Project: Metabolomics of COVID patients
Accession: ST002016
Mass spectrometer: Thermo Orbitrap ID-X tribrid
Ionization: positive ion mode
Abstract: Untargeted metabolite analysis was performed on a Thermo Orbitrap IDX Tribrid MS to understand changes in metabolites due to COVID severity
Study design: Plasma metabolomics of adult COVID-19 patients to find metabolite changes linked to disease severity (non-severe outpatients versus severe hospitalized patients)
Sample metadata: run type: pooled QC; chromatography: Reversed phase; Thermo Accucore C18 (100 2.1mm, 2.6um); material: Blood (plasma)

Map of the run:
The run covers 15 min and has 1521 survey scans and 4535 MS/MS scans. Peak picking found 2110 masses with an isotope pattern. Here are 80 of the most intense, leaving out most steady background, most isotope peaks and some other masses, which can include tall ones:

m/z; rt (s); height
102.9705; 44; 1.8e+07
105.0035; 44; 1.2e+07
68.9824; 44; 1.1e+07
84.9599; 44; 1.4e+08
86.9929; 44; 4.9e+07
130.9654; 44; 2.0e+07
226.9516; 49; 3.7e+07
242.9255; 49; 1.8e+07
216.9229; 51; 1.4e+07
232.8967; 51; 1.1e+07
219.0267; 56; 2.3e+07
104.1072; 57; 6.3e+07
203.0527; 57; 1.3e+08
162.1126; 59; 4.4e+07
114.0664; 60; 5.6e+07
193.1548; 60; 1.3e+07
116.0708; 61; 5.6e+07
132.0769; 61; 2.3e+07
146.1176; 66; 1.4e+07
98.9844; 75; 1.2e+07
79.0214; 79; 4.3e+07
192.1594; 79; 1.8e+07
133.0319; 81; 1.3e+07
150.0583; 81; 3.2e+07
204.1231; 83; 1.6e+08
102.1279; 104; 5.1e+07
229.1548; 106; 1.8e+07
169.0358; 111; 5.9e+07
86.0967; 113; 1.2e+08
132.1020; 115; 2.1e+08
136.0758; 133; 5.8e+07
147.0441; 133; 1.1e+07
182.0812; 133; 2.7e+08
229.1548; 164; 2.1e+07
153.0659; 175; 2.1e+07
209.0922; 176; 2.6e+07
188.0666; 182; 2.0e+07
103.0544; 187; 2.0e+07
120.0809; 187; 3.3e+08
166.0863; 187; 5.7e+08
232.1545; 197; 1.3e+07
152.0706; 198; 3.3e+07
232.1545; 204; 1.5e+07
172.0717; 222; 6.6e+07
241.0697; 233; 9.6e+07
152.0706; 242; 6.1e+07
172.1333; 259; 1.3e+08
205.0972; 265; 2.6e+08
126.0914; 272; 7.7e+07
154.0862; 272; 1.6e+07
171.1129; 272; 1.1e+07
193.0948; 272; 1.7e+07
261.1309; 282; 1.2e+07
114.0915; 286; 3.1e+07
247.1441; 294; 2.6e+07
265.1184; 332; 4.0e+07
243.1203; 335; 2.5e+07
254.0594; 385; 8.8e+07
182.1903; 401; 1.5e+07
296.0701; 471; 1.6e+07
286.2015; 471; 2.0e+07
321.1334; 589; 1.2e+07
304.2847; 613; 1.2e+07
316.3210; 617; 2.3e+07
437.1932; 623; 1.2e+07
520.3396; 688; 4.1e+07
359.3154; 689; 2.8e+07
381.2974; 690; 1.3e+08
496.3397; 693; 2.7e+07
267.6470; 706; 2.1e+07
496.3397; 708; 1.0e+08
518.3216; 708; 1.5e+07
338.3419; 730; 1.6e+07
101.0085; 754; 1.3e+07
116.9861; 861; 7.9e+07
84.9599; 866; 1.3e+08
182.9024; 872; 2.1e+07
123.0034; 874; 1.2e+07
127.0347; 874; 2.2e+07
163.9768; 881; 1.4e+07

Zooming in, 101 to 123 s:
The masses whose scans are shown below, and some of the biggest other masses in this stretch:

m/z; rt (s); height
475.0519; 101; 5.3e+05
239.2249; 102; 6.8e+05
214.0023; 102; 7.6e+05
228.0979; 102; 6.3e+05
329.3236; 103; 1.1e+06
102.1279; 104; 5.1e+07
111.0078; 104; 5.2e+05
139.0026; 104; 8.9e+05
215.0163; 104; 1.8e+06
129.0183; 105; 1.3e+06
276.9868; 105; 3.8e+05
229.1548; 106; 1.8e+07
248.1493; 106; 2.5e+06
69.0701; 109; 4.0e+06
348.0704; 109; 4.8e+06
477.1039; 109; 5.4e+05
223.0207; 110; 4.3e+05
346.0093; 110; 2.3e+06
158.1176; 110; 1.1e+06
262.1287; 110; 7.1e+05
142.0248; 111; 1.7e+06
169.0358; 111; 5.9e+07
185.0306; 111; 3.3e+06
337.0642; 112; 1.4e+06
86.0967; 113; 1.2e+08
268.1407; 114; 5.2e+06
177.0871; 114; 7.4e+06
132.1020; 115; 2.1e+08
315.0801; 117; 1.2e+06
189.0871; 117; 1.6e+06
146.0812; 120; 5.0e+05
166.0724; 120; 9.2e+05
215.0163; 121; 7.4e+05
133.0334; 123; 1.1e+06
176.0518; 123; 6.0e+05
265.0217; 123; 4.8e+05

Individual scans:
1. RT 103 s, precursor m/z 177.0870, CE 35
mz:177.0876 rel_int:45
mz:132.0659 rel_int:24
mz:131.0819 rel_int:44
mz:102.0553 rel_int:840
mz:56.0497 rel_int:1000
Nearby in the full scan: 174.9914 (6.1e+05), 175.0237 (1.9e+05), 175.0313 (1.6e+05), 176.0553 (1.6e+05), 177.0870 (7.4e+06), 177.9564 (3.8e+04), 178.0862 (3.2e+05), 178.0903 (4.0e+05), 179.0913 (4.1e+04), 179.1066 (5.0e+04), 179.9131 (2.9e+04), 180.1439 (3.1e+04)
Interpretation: Likely formula C6H12N2O4 ([M+H]+, ion C6H13N2O4+). Class: Carboxylic acids and derivatives.
Fragment ions: 56.0497 C3H6N+ | 102.0553 C4H8NO2+ (C2H5NO2 lost) | 131.0819 C5H11N2O2+ (CH2O2 lost) | 177.0876 precursor
Chance of each structure for C6H12N2O4 [M+H]+: 57% Ethylenediaminediacetic acid, O=C(O)CNCCNCC(=O)O | 11% 2-[2-aminoethyl(carboxymethyl)amino]acetic acid, NCCN(CC(=O)O)CC(=O)O | 32% not listed

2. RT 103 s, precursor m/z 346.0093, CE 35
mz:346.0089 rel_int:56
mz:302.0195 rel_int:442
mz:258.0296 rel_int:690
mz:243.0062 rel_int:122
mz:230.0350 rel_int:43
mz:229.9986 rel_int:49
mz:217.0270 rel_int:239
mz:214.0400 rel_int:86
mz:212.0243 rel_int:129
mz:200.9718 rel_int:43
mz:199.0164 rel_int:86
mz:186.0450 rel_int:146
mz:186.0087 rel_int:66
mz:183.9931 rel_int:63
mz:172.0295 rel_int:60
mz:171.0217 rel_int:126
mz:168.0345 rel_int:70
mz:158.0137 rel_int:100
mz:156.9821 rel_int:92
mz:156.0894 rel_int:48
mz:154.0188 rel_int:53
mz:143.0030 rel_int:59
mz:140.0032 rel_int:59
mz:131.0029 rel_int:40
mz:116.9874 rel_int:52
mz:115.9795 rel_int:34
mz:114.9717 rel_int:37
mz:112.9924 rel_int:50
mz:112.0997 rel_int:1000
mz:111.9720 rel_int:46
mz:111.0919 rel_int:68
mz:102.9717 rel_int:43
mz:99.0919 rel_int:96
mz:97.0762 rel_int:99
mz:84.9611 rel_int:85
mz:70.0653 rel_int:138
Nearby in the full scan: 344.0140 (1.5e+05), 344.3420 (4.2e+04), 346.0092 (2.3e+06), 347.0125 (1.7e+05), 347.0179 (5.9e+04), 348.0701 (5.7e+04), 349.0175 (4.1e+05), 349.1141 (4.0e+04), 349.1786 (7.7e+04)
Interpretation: Probably not a sample metabolite as such: iron adduct ion, FeC10H14N2O8+. A better scan would help confirm this.

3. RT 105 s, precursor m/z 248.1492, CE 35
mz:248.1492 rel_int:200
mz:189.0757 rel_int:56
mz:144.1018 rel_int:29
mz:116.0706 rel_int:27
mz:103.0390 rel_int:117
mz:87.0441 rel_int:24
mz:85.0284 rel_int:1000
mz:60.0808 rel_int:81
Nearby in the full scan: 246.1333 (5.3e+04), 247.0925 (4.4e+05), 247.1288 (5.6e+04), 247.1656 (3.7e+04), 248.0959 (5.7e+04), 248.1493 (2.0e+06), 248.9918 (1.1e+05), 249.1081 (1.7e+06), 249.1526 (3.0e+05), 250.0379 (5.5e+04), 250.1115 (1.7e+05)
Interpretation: CAR 4:0;O, C11H21NO5, [M+H]+ (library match). (acylcarnitine).
Fragment ions: 60.0808 C3H10N+ | 85.0284 C4H5O2+ | 103.0390 C4H7O3+ | 144.1018 C7H14NO2+ | 189.0757 C8H13O5+ (C3H9N lost) | 248.1492 precursor

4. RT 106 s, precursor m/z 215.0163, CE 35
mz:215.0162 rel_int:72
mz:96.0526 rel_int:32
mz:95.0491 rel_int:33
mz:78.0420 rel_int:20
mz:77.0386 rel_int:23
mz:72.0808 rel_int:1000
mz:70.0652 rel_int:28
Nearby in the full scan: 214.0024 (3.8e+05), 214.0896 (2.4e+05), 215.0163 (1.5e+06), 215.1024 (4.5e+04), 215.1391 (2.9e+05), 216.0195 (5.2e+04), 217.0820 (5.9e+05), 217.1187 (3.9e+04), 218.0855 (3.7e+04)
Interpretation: Tentative composition C6H8NaO7+. This spectrum alone may not be enough to confirm it. Much of the strong signal is not assigned to this ion.

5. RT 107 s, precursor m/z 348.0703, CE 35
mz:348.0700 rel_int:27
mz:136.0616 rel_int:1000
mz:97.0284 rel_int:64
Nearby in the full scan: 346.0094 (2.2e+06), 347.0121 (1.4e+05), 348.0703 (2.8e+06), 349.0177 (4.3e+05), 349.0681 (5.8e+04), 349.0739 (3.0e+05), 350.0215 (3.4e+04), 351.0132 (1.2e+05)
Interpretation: [M+H]+ of C10H14N5O7P; probably adenosine 5'-monophosphate, Nc1ncnc2c1ncn2C1OC(COP(=O)(O)O)C(O)C1O or a near isomer. A better scan would help confirm this.
Fragment ions: 97.0284 C5H5O2+ | 136.0616 C5H6N5+ | 348.0700 precursor
Chance of each structure: 32% adenosine 5'-monophosphate, Nc1ncnc2c1ncn2C1OC(COP(=O)(O)O)C(O)C1O as [M+H]+ | 9% 2'-Adenylic acid, Nc1ncnc2c1ncn2C1OC(CO)C(O)C1OP(=O)(O)O as [M+H]+ | 4% 3'-AMP, Nc1ncnc2c1ncn2C1OC(CO)C(OP(=O)(O)O)C1O as [M+H]+ | 3% Nc1ncnc2c1ncn2C1OC(CO)C(O[P+](O)(O)O)C1O as [M]+ | 3% Alpha-adenosine monophosphate, Nc1ncnc2ncn(C3OC(COP(=O)(O)O)C(O)C3O)c12 as [M+H]+ | 49% not listed

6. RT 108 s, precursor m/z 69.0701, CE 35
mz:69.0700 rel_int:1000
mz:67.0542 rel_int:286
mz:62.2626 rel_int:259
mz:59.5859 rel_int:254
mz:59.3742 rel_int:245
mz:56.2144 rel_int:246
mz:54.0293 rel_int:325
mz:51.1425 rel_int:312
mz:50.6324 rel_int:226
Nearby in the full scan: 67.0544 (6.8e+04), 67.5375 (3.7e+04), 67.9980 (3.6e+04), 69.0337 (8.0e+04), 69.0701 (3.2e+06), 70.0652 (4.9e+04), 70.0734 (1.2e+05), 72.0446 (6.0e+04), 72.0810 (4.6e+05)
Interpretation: Ion formula C5H9+; adduct and structure open. May be an in-source fragment.

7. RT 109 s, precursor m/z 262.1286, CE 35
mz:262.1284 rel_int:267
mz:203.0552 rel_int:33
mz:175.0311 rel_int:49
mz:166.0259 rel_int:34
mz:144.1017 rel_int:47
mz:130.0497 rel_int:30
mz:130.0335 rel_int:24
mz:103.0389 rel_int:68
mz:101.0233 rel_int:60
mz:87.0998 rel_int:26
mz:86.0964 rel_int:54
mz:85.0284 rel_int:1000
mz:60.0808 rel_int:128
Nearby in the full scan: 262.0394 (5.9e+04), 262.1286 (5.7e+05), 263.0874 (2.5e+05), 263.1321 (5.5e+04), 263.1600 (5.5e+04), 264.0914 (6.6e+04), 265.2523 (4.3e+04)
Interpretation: Lipid: CAR 4:1;O2 (C11H19NO6, [M+H]+).
Fragment ions: 60.0808 C3H10N+ | 85.0284 C4H5O2+ | 86.0964 C5H12N+ | 101.0233 C4H5O3+ | 103.0389 C4H7O3+ | 144.1017 C7H14NO2+ | 262.1284 precursor

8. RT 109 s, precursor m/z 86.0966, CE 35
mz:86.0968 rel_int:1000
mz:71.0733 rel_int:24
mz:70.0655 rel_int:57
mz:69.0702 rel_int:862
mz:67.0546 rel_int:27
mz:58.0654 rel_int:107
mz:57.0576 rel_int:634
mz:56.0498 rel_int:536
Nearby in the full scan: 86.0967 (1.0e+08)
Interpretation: Ion formula C5H12N+; adduct and structure open.
Fragment ions: 56.0498 C3H6N+ (C2H6 lost) | 58.0654 C3H8N+ (C2H4 lost) | 69.0702 C5H9+ (NH3 lost) | 70.0655 C4H8N+ (CH4 lost) | 86.0968 precursor

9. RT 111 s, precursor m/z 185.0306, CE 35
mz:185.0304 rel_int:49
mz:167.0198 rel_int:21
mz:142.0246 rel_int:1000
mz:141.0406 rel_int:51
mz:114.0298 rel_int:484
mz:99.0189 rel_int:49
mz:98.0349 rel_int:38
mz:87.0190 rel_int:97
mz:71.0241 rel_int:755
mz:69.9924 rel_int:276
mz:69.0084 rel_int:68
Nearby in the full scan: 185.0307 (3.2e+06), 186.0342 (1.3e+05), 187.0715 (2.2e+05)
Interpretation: Likely formula C5H4N4O4 ([M+H]+, ion C5H5N4O4+). Class: Imidazopyrimidines.
Fragment ions: 69.0084 C2HN2O+ | 69.9924 C2NO2+ | 71.0241 C2H3N2O+ | 87.0190 C2H3N2O2+ (C3H2N2O2 lost) | 99.0189 C3H3N2O2+ (C2H2N2O2 lost) | 114.0298 C3H4N3O2+ (C2HNO2 lost) | 141.0406 C4H5N4O2+ (CO2 lost) | 142.0246 C4H4N3O3+ (HNCO lost) | 185.0304 precursor
Chance of each structure for C5H4N4O4 [M+H]+: 36% 5-Hydroxyisourate, O=C1N=C(O)C2(O)NC(O)=NC2=N1 | 22% 1,3,6,8-Tetraazaspiro[4.4]nonane-2,4,7,9-tetrone, O=C1NC(=O)C2(N1)NC(=O)NC2=O | 10% 4-hydroxy-3,9-dihydropurine-2,6,8-trione, O=C1N=C2C(=O)NC(=O)NC2(O)N1 | 7% O=C1NC(=O)C23NC(=O)NC2(N1)O3 | 7% 8,8-dihydroxy-3H-purine-2,6-dione, O=c1[nH]c(=O)c2c([nH]1)=NC(O)(O)N=2 | 18% not listed

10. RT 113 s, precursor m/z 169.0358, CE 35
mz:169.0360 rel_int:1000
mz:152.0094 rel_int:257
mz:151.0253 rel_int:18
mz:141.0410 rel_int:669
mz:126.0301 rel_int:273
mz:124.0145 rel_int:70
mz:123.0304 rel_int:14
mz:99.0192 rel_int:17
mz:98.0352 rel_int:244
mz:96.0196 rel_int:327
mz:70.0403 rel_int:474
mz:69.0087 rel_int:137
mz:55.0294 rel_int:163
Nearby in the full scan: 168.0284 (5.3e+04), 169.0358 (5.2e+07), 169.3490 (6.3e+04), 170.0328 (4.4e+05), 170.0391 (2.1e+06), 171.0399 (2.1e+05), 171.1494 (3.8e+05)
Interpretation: Level 2: Uric acid | C5H4N4O3 | [M+H]+ | c1(=O)[nH]c(=O)c2[nH]c(=O)[nH]c2[nH]1. Compound class: Imidazopyrimidines.
Fragment ions: 55.0294 C2H3N2+ | 69.0087 C2HN2O+ | 96.0196 C3H2N3O+ (C2H3NO2 lost) | 98.0352 C3H4N3O+ (C2HNO2 lost) | 99.0192 C3H3N2O2+ (C2H2N2O lost) | 123.0304 C4H3N4O+ (CH2O2 lost) | 124.0145 C4H2N3O2+ (CH3NO lost) | 126.0301 C4H4N3O2+ (HNCO lost) | 141.0410 C4H5N4O2+ (CO lost) | 151.0253 C5H3N4O2+ (H2O lost) | 169.0360 precursor

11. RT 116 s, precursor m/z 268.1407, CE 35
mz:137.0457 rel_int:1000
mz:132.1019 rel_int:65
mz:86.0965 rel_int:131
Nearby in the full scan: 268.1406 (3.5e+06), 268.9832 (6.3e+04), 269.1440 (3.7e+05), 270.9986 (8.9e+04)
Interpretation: Likely formula C11H17N5O3 ([M+H]+, ion C11H18N5O3+). Class: Carboxylic acids and derivatives. A better scan would help confirm this.
Fragment ions: 86.0965 C5H12N+ | 132.1019 C6H14NO2+ | 137.0457 C5H5N4O+

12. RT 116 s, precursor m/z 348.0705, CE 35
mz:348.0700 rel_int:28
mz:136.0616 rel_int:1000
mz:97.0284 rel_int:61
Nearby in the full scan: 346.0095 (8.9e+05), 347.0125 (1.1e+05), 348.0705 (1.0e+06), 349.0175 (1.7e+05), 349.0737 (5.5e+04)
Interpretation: [M+H]+ of C10H14N5O7P; probably adenosine 5'-monophosphate, Nc1ncnc2c1ncn2C1OC(COP(=O)(O)O)C(O)C1O or a near isomer. A better scan would help confirm this.
Fragment ions: 97.0284 C5H5O2+ | 136.0616 C5H6N5+ | 348.0700 precursor
Chance of each structure: 32% adenosine 5'-monophosphate, Nc1ncnc2c1ncn2C1OC(COP(=O)(O)O)C(O)C1O as [M+H]+ | 9% 2'-Adenylic acid, Nc1ncnc2c1ncn2C1OC(CO)C(O)C1OP(=O)(O)O as [M+H]+ | 4% 3'-AMP, Nc1ncnc2c1ncn2C1OC(CO)C(OP(=O)(O)O)C1O as [M+H]+ | 3% Nc1ncnc2c1ncn2C1OC(CO)C(O[P+](O)(O)O)C1O as [M]+ | 3% Alpha-adenosine monophosphate, Nc1ncnc2ncn(C3OC(COP(=O)(O)O)C(O)C3O)c12 as [M+H]+ | 49% not listed

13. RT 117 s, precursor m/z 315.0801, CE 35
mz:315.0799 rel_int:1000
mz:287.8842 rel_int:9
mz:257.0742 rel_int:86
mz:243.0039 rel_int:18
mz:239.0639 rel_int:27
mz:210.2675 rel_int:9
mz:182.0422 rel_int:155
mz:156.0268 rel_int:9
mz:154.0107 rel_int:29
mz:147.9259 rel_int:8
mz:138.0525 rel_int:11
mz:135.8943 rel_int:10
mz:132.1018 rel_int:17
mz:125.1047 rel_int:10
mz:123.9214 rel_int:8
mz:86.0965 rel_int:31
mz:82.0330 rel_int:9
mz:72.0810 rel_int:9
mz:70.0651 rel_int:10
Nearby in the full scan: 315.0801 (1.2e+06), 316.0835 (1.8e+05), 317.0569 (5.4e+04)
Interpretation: [M+Na]+ of C10H16N2O8. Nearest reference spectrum EDTA, O=C(O)CN(CCN(CC(=O)O)CC(=O)O)CC(=O)O; the fit is partial, so an isomer is as likely. Compound class: Organic acids and derivatives / Carboxylic acids and derivatives.
Fragment ions: 72.0810 C4H10N+ | 138.0525 C5H9NNaO2+ | 154.0107 C4H5NNaO4+ | 156.0268 C4H7NNaO4+ | 182.0422 C6H9NNaO4+ | 239.0639 C8H12N2NaO5+ (C2H4O3 lost) | 257.0742 C8H14N2NaO6+ (C2H2O2 lost) | 315.0799 precursor

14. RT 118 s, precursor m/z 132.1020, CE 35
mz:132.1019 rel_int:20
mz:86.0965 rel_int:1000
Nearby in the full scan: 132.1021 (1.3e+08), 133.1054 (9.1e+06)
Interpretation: Tentatively Isoleucine, CCC(C)C(N)C(=O)O or a related isomer (C6H13NO2, [M+H]+). Class: Carboxylic acids and derivatives.
Fragment ions: 86.0965 C5H12N+ (CH2O2 lost) | 132.1019 precursor

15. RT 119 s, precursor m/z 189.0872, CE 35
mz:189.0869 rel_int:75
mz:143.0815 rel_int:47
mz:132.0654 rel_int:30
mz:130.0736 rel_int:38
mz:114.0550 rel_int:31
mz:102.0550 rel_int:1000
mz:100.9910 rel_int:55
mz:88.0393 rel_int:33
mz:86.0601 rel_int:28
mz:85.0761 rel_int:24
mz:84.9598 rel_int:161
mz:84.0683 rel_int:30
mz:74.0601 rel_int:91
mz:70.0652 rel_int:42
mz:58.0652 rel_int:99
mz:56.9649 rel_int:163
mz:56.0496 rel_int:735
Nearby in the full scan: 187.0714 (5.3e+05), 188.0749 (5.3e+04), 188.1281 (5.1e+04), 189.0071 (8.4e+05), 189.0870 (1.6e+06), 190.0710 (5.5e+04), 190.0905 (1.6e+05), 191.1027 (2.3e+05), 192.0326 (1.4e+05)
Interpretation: Ion formula C7H13N2O4+; adduct and structure open. Class: Carboxylic acids and derivatives. May be an in-source fragment.
Fragment ions: 56.0496 C3H6N+ | 58.0652 C3H8N+ | 70.0652 C4H8N+ | 74.0601 C3H8NO+ | 102.0550 C4H8NO2+ (C3H5NO2 lost) | 143.0815 C6H11N2O2+ (CH2O2 lost) | 189.0869 precursor

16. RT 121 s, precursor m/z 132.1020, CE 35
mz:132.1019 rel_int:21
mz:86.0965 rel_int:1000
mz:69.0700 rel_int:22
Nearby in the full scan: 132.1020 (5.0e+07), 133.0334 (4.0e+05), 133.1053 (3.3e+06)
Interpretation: Tentatively Isoleucine, CCC(C)C(N)C(=O)O or a related isomer (C6H13NO2, [M+H]+). Class: Carboxylic acids and derivatives.
Fragment ions: 86.0965 C5H12N+ (CH2O2 lost) | 132.1019 precursor

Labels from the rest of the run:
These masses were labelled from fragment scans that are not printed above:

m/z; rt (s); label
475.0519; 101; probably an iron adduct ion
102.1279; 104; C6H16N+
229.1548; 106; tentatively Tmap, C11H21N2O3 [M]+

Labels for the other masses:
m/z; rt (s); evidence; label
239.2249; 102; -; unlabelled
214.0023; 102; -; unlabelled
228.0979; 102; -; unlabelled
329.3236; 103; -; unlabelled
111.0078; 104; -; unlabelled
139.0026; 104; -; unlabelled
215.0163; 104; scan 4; tentatively C6H8NaO7+ (the spectrum may be mixed)
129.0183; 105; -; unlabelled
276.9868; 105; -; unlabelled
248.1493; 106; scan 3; putatively CAR 4:0;O, C11H21NO5 [M+H]+
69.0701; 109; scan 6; probably C5H9+
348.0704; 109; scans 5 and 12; likely adenosine 5'-monophosphate or an isomer, C10H14N5O7P [M+H]+
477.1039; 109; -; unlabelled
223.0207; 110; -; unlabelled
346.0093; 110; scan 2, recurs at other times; probably an iron adduct ion (perhaps background, or a peak's tail)
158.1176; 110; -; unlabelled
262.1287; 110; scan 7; CAR 4:1;O2, C11H19NO6 [M+H]+
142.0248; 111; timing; probably an in-source fragment of the molecule that gives 185.0306 (C5H4N4O4)
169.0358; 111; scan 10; putatively Uric acid, C5H4N4O3 [M+H]+
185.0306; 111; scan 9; probably C5H4N4O4 [M+H]+
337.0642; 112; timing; probably [2M+H]+ of the molecule that gives 169.0358 (putatively Uric acid)
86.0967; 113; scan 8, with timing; C5H12N+, probably an in-source fragment of the molecule that gives 132.1020 (tentatively Isoleucine or an isomer)
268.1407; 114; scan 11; probably C11H17N5O3 [M+H]+
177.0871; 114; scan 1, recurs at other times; probably C6H12N2O4 [M+H]+ (perhaps background, or a peak's tail)
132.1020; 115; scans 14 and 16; tentatively Isoleucine or an isomer, C6H13NO2 [M+H]+
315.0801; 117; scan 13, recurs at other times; tentatively EDTA or an isomer, C10H16N2O8 [M+Na]+, usually a lab contaminant (perhaps background, or a peak's tail)
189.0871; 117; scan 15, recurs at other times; C7H13N2O4+ (perhaps background, or a peak's tail)
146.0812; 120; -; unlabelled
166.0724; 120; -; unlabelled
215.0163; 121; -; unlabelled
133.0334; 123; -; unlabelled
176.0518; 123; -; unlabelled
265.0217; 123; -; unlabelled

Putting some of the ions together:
- At 111 s, 2 masses probably come from one molecule, putatively Uric acid (C5H4N4O3): 169.0358 [M+H]+ and 337.0642 [2M+H]+.
- At 111 s, 2 masses probably come from one molecule, C5H4N4O4: 185.0306 [M+H]+ and 142.0248 fragment.
- At 115 s, 2 masses probably come from one molecule, tentatively Isoleucine or an isomer (C6H13NO2): 132.1020 [M+H]+ and 86.0967 fragment.